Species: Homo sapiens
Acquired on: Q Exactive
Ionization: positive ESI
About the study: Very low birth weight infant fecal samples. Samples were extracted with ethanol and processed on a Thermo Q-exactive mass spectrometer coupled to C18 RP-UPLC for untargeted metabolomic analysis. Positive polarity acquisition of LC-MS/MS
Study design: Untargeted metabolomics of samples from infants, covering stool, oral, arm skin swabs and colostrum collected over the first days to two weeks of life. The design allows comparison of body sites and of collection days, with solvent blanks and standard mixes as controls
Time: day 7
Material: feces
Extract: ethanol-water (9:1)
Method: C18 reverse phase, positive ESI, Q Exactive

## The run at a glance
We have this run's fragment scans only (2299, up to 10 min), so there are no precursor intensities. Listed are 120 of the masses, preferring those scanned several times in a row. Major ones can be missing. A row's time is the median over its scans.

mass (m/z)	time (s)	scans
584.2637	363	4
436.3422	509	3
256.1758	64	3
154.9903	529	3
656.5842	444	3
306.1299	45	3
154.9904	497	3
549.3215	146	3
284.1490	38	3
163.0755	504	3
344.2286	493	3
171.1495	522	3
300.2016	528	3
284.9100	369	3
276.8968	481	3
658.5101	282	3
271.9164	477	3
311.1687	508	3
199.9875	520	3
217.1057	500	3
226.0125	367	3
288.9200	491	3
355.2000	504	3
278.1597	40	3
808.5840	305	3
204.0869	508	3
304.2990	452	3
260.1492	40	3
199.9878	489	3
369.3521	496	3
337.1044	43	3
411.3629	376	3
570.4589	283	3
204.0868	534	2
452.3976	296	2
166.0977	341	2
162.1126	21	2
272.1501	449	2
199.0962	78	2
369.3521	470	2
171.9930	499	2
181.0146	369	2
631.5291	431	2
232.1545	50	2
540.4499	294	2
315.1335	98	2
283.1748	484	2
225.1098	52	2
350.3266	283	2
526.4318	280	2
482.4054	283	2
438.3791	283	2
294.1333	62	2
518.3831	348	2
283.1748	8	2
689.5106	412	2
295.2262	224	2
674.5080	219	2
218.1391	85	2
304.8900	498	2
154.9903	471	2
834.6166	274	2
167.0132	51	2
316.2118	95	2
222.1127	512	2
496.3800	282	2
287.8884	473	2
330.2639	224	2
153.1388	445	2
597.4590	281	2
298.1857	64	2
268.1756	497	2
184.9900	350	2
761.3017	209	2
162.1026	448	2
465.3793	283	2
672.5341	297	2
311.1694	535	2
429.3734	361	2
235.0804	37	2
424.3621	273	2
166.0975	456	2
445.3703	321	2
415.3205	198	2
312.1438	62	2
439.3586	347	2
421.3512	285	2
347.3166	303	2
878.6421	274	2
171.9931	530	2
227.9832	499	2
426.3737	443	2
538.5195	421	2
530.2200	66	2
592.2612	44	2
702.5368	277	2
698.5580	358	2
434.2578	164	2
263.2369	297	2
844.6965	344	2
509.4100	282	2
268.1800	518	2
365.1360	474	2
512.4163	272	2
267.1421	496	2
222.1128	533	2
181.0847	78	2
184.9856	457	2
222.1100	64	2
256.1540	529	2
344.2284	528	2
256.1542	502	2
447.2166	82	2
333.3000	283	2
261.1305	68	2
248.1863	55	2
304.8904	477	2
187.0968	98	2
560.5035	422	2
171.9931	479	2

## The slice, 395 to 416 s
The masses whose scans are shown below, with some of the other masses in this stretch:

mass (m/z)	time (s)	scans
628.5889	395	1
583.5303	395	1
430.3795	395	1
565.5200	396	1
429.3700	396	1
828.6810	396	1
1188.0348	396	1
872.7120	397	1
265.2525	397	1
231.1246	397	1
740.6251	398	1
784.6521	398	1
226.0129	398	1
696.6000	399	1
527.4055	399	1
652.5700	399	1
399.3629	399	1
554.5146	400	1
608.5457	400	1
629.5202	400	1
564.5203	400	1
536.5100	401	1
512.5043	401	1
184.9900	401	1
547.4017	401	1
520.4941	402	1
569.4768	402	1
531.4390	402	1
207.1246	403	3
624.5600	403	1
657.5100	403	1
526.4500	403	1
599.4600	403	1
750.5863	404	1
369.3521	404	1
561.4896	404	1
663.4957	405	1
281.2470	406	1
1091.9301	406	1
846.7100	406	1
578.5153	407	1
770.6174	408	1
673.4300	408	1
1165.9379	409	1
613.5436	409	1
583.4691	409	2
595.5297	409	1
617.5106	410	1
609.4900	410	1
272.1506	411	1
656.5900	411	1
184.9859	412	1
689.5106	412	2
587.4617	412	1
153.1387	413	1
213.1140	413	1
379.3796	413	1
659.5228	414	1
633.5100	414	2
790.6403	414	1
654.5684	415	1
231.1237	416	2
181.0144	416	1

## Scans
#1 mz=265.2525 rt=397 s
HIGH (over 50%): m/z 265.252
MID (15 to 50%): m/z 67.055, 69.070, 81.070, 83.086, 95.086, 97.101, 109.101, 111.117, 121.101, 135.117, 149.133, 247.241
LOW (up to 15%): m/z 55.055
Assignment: Composition C18H33O+; not identified further. Confidence 1.00. Class: Fatty Acyls. May be an in-source fragment.
Peak formulas, by exact mass:
- 265.252 = C18H33O+ precursor
- 247.241 = C18H31+ (loss of H2O)
- 149.133 = C11H17+
- 135.117 = C10H15+
- 121.101 = C9H13+
- 111.117 = C8H15+
- 109.101 = C8H13+
- 97.101 = C7H13+
- 95.086 = C7H11+
- 83.086 = C6H11+
- 81.070 = C6H9+
- 69.070 = C5H9+
- 67.055 = C5H7+
- 55.055 = C4H7+

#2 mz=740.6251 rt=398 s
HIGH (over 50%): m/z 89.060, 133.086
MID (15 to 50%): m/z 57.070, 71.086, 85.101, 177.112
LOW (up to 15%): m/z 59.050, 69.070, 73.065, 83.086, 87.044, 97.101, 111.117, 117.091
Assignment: Likely formula C40H82O10 ([M+NH4]+, ion C40H86NO10+). Confidence 0.91.
Possible structures for C40H82O10 [M+NH4]+ (probability):
- CCCCCCCCCCCCCCCCCCCCCCOCCOCCOCCOCCOCCOCCOCCOCCOCCO (in silico): 0.16
- something else: 0.84
Peak formulas, by exact mass:
- 117.091 = C6H13O2+
- 97.101 = C7H13+
- 87.044 = C4H7O2+
- 85.101 = C6H13+
- 83.086 = C6H11+
- 73.065 = C4H9O+
- 71.086 = C5H11+
- 57.070 = C4H9+

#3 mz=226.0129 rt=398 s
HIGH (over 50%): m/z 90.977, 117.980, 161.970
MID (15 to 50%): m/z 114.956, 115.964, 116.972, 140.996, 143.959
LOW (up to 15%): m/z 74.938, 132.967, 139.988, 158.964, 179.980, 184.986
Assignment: Reads as inorganic or metal-containing ion. Confidence 0.80.

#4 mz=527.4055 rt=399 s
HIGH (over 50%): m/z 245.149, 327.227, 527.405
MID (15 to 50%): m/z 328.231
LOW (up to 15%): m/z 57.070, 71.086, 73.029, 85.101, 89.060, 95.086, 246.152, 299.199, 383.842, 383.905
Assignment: Tentative formulas, best first: C29H55N2O6+ 0.56. Under C29H55N2O6+: assigned ions: 327.227 C17H31N2O4+, 245.149 C11H21N2O4+.

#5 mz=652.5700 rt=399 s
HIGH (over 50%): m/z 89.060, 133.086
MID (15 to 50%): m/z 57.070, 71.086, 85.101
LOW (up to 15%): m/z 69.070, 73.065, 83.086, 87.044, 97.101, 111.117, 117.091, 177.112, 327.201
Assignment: Likely formula C36H74O8 ([M+NH4]+, ion C36H78NO8+). Confidence 0.98.
Possible structures for C36H74O8 [M+NH4]+ (probability):
- CCCCCCCCCCCCCCCCCCCCCCOCCOCCOCCOCCOCCOCCOCCO (in silico): 0.17
- something else: 0.83
Peak formulas, by exact mass:
- 327.201 = C14H31O8+
- 117.091 = C6H13O2+
- 97.101 = C7H13+
- 87.044 = C4H7O2+
- 85.101 = C6H13+
- 83.086 = C6H11+
- 73.065 = C4H9O+
- 71.086 = C5H11+
- 57.070 = C4H9+

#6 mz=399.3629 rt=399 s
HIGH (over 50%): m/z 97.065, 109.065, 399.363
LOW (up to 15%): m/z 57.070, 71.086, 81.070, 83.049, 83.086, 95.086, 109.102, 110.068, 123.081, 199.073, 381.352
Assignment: Tentatively campest-4-en-3-one, CC(C)C(C)CCC(C)C1CCC2C3CCC4=CC(=O)CCC4(C)C3CCC12C (C28H46O, [M+H]+). Confidence 0.69. Class: Steroids and steroid derivatives.
Possible structures for C28H46O [M+H]+ (probability):
- campest-4-en-3-one, CC(C)C(C)CCC(C)C1CCC2C3CCC4=CC(=O)CCC4(C)C3CCC12C: 0.69
- CCC(C)CCCC(C)C1CCC2C3CCC4=CC(=O)CCC4(C)C3CCC12C: 0.03
- something else: 0.28
Peak formulas, by exact mass:
- 399.363 = C28H47O+ precursor
- 381.352 = C28H45+ (loss of H2O)
- 123.081 = C8H11O+
- 109.102 = C8H13+
- 109.065 = C7H9O+
- 97.065 = C6H9O+
- 95.086 = C7H11+
- 83.086 = C6H11+
- 83.049 = C5H7O+
- 81.070 = C6H9+
- 71.086 = C5H11+
- 57.070 = C4H9+

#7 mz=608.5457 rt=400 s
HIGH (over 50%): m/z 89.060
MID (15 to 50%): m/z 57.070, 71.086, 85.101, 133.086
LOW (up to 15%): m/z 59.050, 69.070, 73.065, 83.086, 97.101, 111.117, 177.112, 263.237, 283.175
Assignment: Likely formula C34H70O7 ([M+NH4]+, ion C34H74NO7+). Confidence 0.92.
Possible structures for C34H70O7 [M+NH4]+ (probability):
- CCCCCCCCCCCCCCCCCCCCCCOCCOCCOCCOCCOCCOCCO (in silico): 0.15
- CCCCCCCCCCCCCCCCCCCCCOCC(C)OCCOCCOCCOCCOCCO (in silico): 0.03
- CCCCCCCCCCCCCCCCCCCCOCC(C)OCC(C)OCCOCCOCCOCCO (in silico): 0.03
- something else: 0.79
Peak formulas, by exact mass:
- 283.175 = C12H27O7+
- 263.237 = C18H31O+
- 111.117 = C8H15+
- 97.101 = C7H13+
- 85.101 = C6H13+
- 83.086 = C6H11+
- 73.065 = C4H9O+
- 71.086 = C5H11+
- 69.070 = C5H9+
- 59.050 = C3H7O+
- 57.070 = C4H9+

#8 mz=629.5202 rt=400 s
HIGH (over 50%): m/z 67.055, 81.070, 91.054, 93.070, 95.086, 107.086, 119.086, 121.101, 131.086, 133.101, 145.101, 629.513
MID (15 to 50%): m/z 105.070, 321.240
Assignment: By mass alone: 145.101 C11H13+, 133.101 C10H13+, 131.086 C10H11+, 121.101 C9H13+, 119.086 C9H11+, 107.086 C8H11+, 105.070 C8H9+, 95.086 C7H11+, 93.070 C7H9+, 91.054 C7H7+, 81.070 C6H9+, 67.055 C5H7+. Possible markers: 91.054 (benzyl or tropylium).

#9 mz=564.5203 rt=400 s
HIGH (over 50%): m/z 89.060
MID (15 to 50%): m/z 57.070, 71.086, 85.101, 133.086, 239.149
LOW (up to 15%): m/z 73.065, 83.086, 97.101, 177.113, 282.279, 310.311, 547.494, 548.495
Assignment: Likely formula C32H66O6 ([M+NH4]+, ion C32H70NO6+). Confidence 0.96.
Possible structures for C32H66O6 [M+NH4]+ (probability):
- 2-[2-[2-[2-(2-docosoxyethoxy)ethoxy]ethoxy]ethoxy]ethanol, CCCCCCCCCCCCCCCCCCCCCCOCCOCCOCCOCCOCCO: 0.49
- CCCCCCCCCCCCOCCOCCOCCOCCOCCOCCCCCCCCCC: 0.04
- something else: 0.47
Peak formulas, by exact mass:
- 547.494 = C32H67O6+ (loss of NH3)
- 282.279 = C18H36NO+
- 239.149 = C10H23O6+
- 97.101 = C7H13+
- 85.101 = C6H13+
- 71.086 = C5H11+
- 57.070 = C4H9+

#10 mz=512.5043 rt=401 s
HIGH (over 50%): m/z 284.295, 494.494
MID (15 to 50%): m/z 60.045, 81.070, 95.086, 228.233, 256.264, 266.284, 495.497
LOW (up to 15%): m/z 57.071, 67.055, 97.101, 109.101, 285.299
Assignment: C32H65NO3, [M+H]+: Cer 32:0;O2 or an isomer (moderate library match).
Peak formulas, by exact mass:
- 494.494 = C32H64NO2+ (loss of H2O)
- 284.295 = C18H38NO+
- 266.284 = C18H36N+
- 256.264 = C16H34NO+
- 228.233 = C14H30NO+
- 109.101 = C8H13+
- 97.101 = C7H13+
- 95.086 = C7H11+

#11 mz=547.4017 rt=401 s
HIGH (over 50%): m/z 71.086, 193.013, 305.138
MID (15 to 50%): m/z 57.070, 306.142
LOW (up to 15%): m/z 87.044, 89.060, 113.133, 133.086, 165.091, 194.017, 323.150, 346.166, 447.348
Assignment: Likely formula C33H54O6 ([M+H]+, ion C33H55O6+). Confidence 0.99.
Peak formulas, by exact mass:
- 447.348 = C28H47O4+
- 323.150 = C17H23O6+
- 305.138 = C17H21O5+
- 193.013 = C9H5O5+
- 113.133 = C8H17+
- 71.086 = C5H11+
- 57.070 = C4H9+

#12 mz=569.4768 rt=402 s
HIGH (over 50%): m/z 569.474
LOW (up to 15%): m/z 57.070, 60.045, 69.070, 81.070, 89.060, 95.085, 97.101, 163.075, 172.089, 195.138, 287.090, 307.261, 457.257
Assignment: Appears at about the same time as scan 9, and together they fit one molecule, C32H66O6, as [M+NH4]+ there and [M+Na]+ here. So this ion is probably C32H66NaO6+.

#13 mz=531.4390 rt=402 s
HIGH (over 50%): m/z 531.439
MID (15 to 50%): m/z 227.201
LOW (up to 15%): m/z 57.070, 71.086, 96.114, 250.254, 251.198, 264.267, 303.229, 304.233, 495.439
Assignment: By mass alone: 57.070 C4H9+. Tentative formulas, best first: C32H60NaO4+ 0.12; C29H59N2O6+ 0.09.

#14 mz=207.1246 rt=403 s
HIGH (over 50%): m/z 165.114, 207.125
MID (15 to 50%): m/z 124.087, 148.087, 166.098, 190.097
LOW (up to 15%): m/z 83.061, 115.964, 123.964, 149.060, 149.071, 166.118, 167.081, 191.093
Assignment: Composition C10H15N4O+; not identified further. Confidence 1.00.
Peak formulas, by exact mass:
- 207.125 = C10H15N4O+ precursor
- 190.097 = C10H12N3O+ (loss of NH3)
- 166.098 = C8H12N3O+ (loss of C2H3N)
- 165.114 = C8H13N4+ (loss of C2H2O)
- 149.071 = C8H9N2O+ (loss of C2H6N2)
- 148.087 = C8H10N3+ (loss of C2H5NO)
- 124.087 = C6H10N3+ (loss of C4H5NO)
- 83.061 = C4H7N2+

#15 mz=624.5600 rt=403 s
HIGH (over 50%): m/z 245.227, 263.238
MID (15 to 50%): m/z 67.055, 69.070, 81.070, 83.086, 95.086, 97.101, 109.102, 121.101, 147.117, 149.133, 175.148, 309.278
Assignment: Likely formula C38H70O5 ([M+NH4]+, ion C38H74NO5+). Confidence 0.75.
Possible structures for C38H70O5 [M+NH4]+ (probability):
- CCCCCCC(O)CC=CCCCCCCCC(=O)OC(CC=CCCCCCCCC(=O)OCC)CCCCCC (in silico): 0.06
- 12-(14-hydroxyicos-11-enoyloxy)octadec-9-enoic acid, CCCCCCC(O)CC=CCCCCCCCCCC(=O)OC(CC=CCCCCCCCC(=O)O)CCCCCC: 0.06
- something else: 0.88
Peak formulas, by exact mass:
- 309.278 = C20H37O2+
- 263.238 = C18H31O+
- 245.227 = C18H29+
- 175.148 = C13H19+
- 149.133 = C11H17+
- 147.117 = C11H15+
- 121.101 = C9H13+
- 109.102 = C8H13+
- 97.101 = C7H13+
- 95.086 = C7H11+
- 83.086 = C6H11+
- 81.070 = C6H9+
- 69.070 = C5H9+
- 67.055 = C5H7+

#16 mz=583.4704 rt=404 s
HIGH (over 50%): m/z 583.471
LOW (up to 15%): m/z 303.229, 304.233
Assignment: Composition C36H64NaO4+; not identified further. Confidence 0.95.
Peak formulas, by exact mass:
- 583.471 = C36H64NaO4+ precursor
- 303.229 = C18H32NaO2+

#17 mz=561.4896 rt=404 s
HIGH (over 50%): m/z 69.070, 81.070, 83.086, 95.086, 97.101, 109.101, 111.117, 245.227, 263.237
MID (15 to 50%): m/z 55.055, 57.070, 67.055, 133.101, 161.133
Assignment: Composition C36H65O4+; not identified further. Confidence 1.00.
Peak formulas, by exact mass:
- 263.237 = C18H31O+
- 245.227 = C18H29+
- 161.133 = C12H17+
- 133.101 = C10H13+
- 111.117 = C8H15+
- 109.101 = C8H13+
- 97.101 = C7H13+
- 95.086 = C7H11+
- 83.086 = C6H11+
- 81.070 = C6H9+
- 69.070 = C5H9+
- 67.055 = C5H7+
- 57.070 = C4H9+
- 55.055 = C4H7+

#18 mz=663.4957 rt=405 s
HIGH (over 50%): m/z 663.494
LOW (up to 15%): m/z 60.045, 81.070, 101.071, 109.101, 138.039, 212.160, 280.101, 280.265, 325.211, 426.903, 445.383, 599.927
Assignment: By mass alone: 109.101 C8H13+, 101.071 C4H9N2O+, 81.070 C6H9+, 60.045 C2H6NO+.

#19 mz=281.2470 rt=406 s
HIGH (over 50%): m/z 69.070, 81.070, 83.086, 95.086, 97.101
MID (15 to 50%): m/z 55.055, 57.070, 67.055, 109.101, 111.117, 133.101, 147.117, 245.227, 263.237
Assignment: Composition C18H33O2+; not identified further. Confidence 1.00. Class: Fatty Acyls.
Peak formulas, by exact mass:
- 263.237 = C18H31O+ (loss of H2O)
- 245.227 = C18H29+ (loss of 2 H2O)
- 147.117 = C11H15+
- 133.101 = C10H13+
- 111.117 = C8H15+
- 109.101 = C8H13+
- 97.101 = C7H13+
- 95.086 = C7H11+
- 83.086 = C6H11+
- 81.070 = C6H9+
- 69.070 = C5H9+
- 67.055 = C5H7+
- 57.070 = C4H9+
- 55.055 = C4H7+

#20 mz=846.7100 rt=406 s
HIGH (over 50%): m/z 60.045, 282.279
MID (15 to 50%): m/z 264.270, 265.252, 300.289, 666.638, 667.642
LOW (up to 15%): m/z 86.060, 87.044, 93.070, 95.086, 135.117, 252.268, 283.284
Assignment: Likely formula C48H95NO10 ([M+H]+, ion C48H96NO10+). Confidence 0.96. Class: Sphingolipids.
Peak formulas, by exact mass:
- 667.642 = C46H83O2+
- 666.638 = C42H84NO4+
- 300.289 = C18H38NO2+
- 282.279 = C18H36NO+
- 265.252 = C18H33O+
- 264.270 = C18H34N+
- 252.268 = C17H34N+
- 135.117 = C10H15+
- 95.086 = C7H11+
- 93.070 = C7H9+
- 87.044 = C4H7O2+
- 86.060 = C4H8NO+
- 60.045 = C2H6NO+

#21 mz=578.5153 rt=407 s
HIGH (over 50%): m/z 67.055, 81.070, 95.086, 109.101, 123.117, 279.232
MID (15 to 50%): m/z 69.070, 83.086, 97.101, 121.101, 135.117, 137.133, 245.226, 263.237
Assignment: Tentative composition C36H68NO4+. Confidence 0.59.
Possible structures for C36H64O4 [M+NH4]+ (probability):
- 12-[(9Z,12Z)-octadeca-9,12-dienoyl]oxyoctadec-9-enoic acid, CCCCCC=CCC=CCCCCCCCC(=O)OC(CC=CCCCCCCCC(=O)O)CCCCCC: 0.11
- CCCCCC=CCC=CCCCCCCCC(=O)OC(=O)CCCCCCCC=CCC(O)CCCCCC: 0.06
- FAHFA 36:3, CCCCCC=CCC=CCCCCCCCC(=O)OC(C=CCCCCCCCC)CCCCCCC(=O)O: 0.03
- something else: 0.80
Peak formulas, by exact mass:
- 279.232 = C18H31O2+
- 263.237 = C18H31O+
- 245.226 = C18H29+
- 137.133 = C10H17+
- 135.117 = C10H15+
- 123.117 = C9H15+
- 121.101 = C9H13+
- 109.101 = C8H13+
- 97.101 = C7H13+
- 95.086 = C7H11+
- 83.086 = C6H11+
- 81.070 = C6H9+
- 69.070 = C5H9+
- 67.055 = C5H7+

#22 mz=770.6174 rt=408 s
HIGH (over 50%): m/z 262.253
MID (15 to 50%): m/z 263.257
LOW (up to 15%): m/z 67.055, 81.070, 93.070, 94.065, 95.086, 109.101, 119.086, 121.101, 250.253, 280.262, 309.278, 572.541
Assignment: Likely formula C44H83NO9 ([M+H]+, ion C44H84NO9+). Confidence 0.96.
Peak formulas, by exact mass:
- 572.541 = C38H70NO2+
- 309.278 = C20H37O2+
- 280.262 = C18H34NO+
- 262.253 = C18H32N+
- 250.253 = C17H32N+
- 121.101 = C9H13+
- 119.086 = C9H11+
- 109.101 = C8H13+
- 95.086 = C7H11+
- 81.070 = C6H9+
- 67.055 = C5H7+

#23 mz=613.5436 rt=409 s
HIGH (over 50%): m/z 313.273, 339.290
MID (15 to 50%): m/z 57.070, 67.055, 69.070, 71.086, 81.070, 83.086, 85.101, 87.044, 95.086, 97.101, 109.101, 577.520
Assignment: Tentative composition C37H73O6+. This ion alone may not settle the call. Confidence 0.79.
Peak formulas, by exact mass:
- 577.520 = C37H69O4+ (loss of 2 H2O)
- 339.290 = C21H39O3+
- 313.273 = C19H37O3+
- 109.101 = C8H13+
- 97.101 = C7H13+
- 95.086 = C7H11+
- 87.044 = C4H7O2+
- 85.101 = C6H13+
- 83.086 = C6H11+
- 81.070 = C6H9+
- 71.086 = C5H11+
- 69.070 = C5H9+
- 67.055 = C5H7+
- 57.070 = C4H9+

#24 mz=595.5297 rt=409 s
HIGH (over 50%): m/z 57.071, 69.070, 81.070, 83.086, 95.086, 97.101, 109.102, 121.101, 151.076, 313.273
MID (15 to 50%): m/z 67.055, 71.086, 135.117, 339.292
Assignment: Composition C37H71O5+; not identified further. Confidence 1.00.
Peak formulas, by exact mass:
- 313.273 = C19H37O3+
- 151.076 = C9H11O2+
- 135.117 = C10H15+
- 121.101 = C9H13+
- 109.102 = C8H13+
- 97.101 = C7H13+
- 95.086 = C7H11+
- 83.086 = C6H11+
- 81.070 = C6H9+
- 71.086 = C5H11+
- 69.070 = C5H9+
- 67.055 = C5H7+
- 57.071 = C4H9+

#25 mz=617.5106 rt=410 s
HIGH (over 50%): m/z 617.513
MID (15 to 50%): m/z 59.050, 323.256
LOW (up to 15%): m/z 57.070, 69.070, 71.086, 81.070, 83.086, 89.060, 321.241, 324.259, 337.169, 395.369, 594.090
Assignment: Tentative composition C37H70NaO5+.
Peak formulas, by exact mass:
- 617.513 = C37H70NaO5+ precursor
- 323.256 = C18H36NaO3+
- 83.086 = C6H11+
- 81.070 = C6H9+
- 71.086 = C5H11+
- 69.070 = C5H9+
- 59.050 = C3H7O+
- 57.070 = C4H9+

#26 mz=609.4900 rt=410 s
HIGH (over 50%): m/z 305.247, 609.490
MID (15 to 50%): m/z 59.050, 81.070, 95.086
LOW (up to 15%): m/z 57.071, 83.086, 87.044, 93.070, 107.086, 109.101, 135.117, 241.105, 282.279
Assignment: Possibly a dimer of the ion at 305.247. By mass alone: 135.117 C10H15+, 109.101 C8H13+, 107.086 C8H11+, 95.086 C7H11+, 93.070 C7H9+, 87.044 C4H7O2+, 83.086 C6H11+, 81.070 C6H9+, 59.050 C3H7O+, 57.071 C4H9+. Tentative formulas, best first: C40H65O4+ 0.35.

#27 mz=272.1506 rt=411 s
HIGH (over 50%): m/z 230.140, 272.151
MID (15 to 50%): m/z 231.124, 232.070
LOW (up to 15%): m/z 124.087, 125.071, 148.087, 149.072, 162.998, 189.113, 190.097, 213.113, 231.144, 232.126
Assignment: Composition C14H18N5O+; not identified further. This ion alone may not settle the call. Confidence 0.93.
Peak formulas, by exact mass:
- 272.151 = C14H18N5O+ precursor
- 231.124 = C12H15N4O+ (loss of C2H3N)
- 230.140 = C12H16N5+ (loss of C2H2O)
- 149.072 = C8H9N2O+
- 148.087 = C8H10N3+
- 124.087 = C6H10N3+

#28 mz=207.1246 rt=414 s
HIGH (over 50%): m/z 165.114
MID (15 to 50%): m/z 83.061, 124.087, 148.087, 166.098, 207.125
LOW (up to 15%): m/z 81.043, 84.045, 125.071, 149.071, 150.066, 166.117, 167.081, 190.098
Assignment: Composition C10H15N4O+; not identified further. Confidence 1.00.
Peak formulas, by exact mass:
- 207.125 = C10H15N4O+ precursor
- 190.098 = C10H12N3O+ (loss of NH3)
- 166.098 = C8H12N3O+ (loss of C2H3N)
- 165.114 = C8H13N4+ (loss of C2H2O)
- 149.071 = C8H9N2O+ (loss of C2H6N2)
- 148.087 = C8H10N3+ (loss of C2H5NO)
- 125.071 = C6H9N2O+ (loss of C4H6N2)
- 124.087 = C6H10N3+ (loss of C4H5NO)
- 83.061 = C4H7N2+

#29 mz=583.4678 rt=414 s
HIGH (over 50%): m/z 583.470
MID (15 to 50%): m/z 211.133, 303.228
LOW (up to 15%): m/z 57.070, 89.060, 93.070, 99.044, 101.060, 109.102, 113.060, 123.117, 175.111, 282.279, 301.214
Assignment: Tentative composition C36H64NaO4+. A better scan would help confirm this. Confidence 0.77.
Peak formulas, by exact mass:
- 583.470 = C36H64NaO4+ precursor
- 303.228 = C18H32NaO2+
- 301.214 = C18H30NaO2+
- 211.133 = C12H19O3+
- 175.111 = C12H15O+
- 123.117 = C9H15+
- 113.060 = C6H9O2+
- 109.102 = C8H13+
- 101.060 = C5H9O2+
- 99.044 = C5H7O2+
- 93.070 = C7H9+
- 57.070 = C4H9+

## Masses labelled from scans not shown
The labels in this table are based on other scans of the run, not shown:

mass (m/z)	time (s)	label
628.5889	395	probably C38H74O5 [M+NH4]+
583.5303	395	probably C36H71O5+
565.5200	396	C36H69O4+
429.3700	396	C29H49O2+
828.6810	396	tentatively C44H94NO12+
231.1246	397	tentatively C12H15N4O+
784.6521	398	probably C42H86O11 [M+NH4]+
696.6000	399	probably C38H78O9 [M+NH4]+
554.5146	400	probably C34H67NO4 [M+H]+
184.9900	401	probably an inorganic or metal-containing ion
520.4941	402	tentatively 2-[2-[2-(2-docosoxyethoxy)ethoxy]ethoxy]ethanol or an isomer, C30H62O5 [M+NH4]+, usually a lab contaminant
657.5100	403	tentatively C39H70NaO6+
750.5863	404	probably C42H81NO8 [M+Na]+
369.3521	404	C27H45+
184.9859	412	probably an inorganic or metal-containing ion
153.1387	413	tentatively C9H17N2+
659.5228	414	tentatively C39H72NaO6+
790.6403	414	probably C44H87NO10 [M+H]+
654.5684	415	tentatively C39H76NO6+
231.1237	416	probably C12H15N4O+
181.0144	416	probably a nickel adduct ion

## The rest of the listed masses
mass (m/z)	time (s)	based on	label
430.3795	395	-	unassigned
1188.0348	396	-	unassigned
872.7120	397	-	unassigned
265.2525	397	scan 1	C18H33O+
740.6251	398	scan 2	probably C40H82O10 [M+NH4]+
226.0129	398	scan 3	probably an inorganic or metal-containing ion
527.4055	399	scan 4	unassigned
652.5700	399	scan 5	probably C36H74O8 [M+NH4]+
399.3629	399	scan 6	tentatively campest-4-en-3-one, C28H46O [M+H]+
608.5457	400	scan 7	probably C34H70O7 [M+NH4]+
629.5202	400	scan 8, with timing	probably [M+Na]+ of the molecule that gives 624.5600 (C38H70O5)
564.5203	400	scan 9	probably C32H66O6 [M+NH4]+
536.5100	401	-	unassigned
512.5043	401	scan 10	tentatively Cer 32:0;O2 or an isomer, C32H65NO3 [M+H]+
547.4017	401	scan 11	probably C33H54O6 [M+H]+
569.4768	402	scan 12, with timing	probably [M+Na]+ of the molecule that gives 564.5203 (C32H66O6)
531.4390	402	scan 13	unassigned
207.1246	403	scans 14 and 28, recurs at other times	C10H15N4O+ (perhaps background, or a peak's tail)
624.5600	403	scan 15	probably C38H70O5 [M+NH4]+
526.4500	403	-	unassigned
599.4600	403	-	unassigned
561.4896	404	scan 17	C36H65O4+
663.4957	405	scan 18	unassigned
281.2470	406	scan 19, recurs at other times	C18H33O2+ (perhaps background, or a peak's tail)
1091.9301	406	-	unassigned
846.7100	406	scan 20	probably C48H95NO10 [M+H]+
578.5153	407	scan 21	tentatively C36H68NO4+
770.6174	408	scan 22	probably C44H83NO9 [M+H]+
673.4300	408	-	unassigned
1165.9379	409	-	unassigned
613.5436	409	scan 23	tentatively C37H73O6+
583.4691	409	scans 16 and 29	C36H64NaO4+
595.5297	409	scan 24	C37H71O5+
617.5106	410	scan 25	tentatively C37H70NaO5+
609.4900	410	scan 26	unassigned
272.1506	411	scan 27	probably C14H18N5O+
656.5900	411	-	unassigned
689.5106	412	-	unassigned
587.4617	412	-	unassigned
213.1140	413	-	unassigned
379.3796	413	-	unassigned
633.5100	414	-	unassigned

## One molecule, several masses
- At 400 s, 2 masses probably come from one molecule, C32H66O6: 564.5203 [M+NH4]+ and 569.4768 [M+Na]+.
- At 403 s, 2 masses probably come from one molecule, C38H70O5: 624.5600 [M+NH4]+ and 629.5202 [M+Na]+.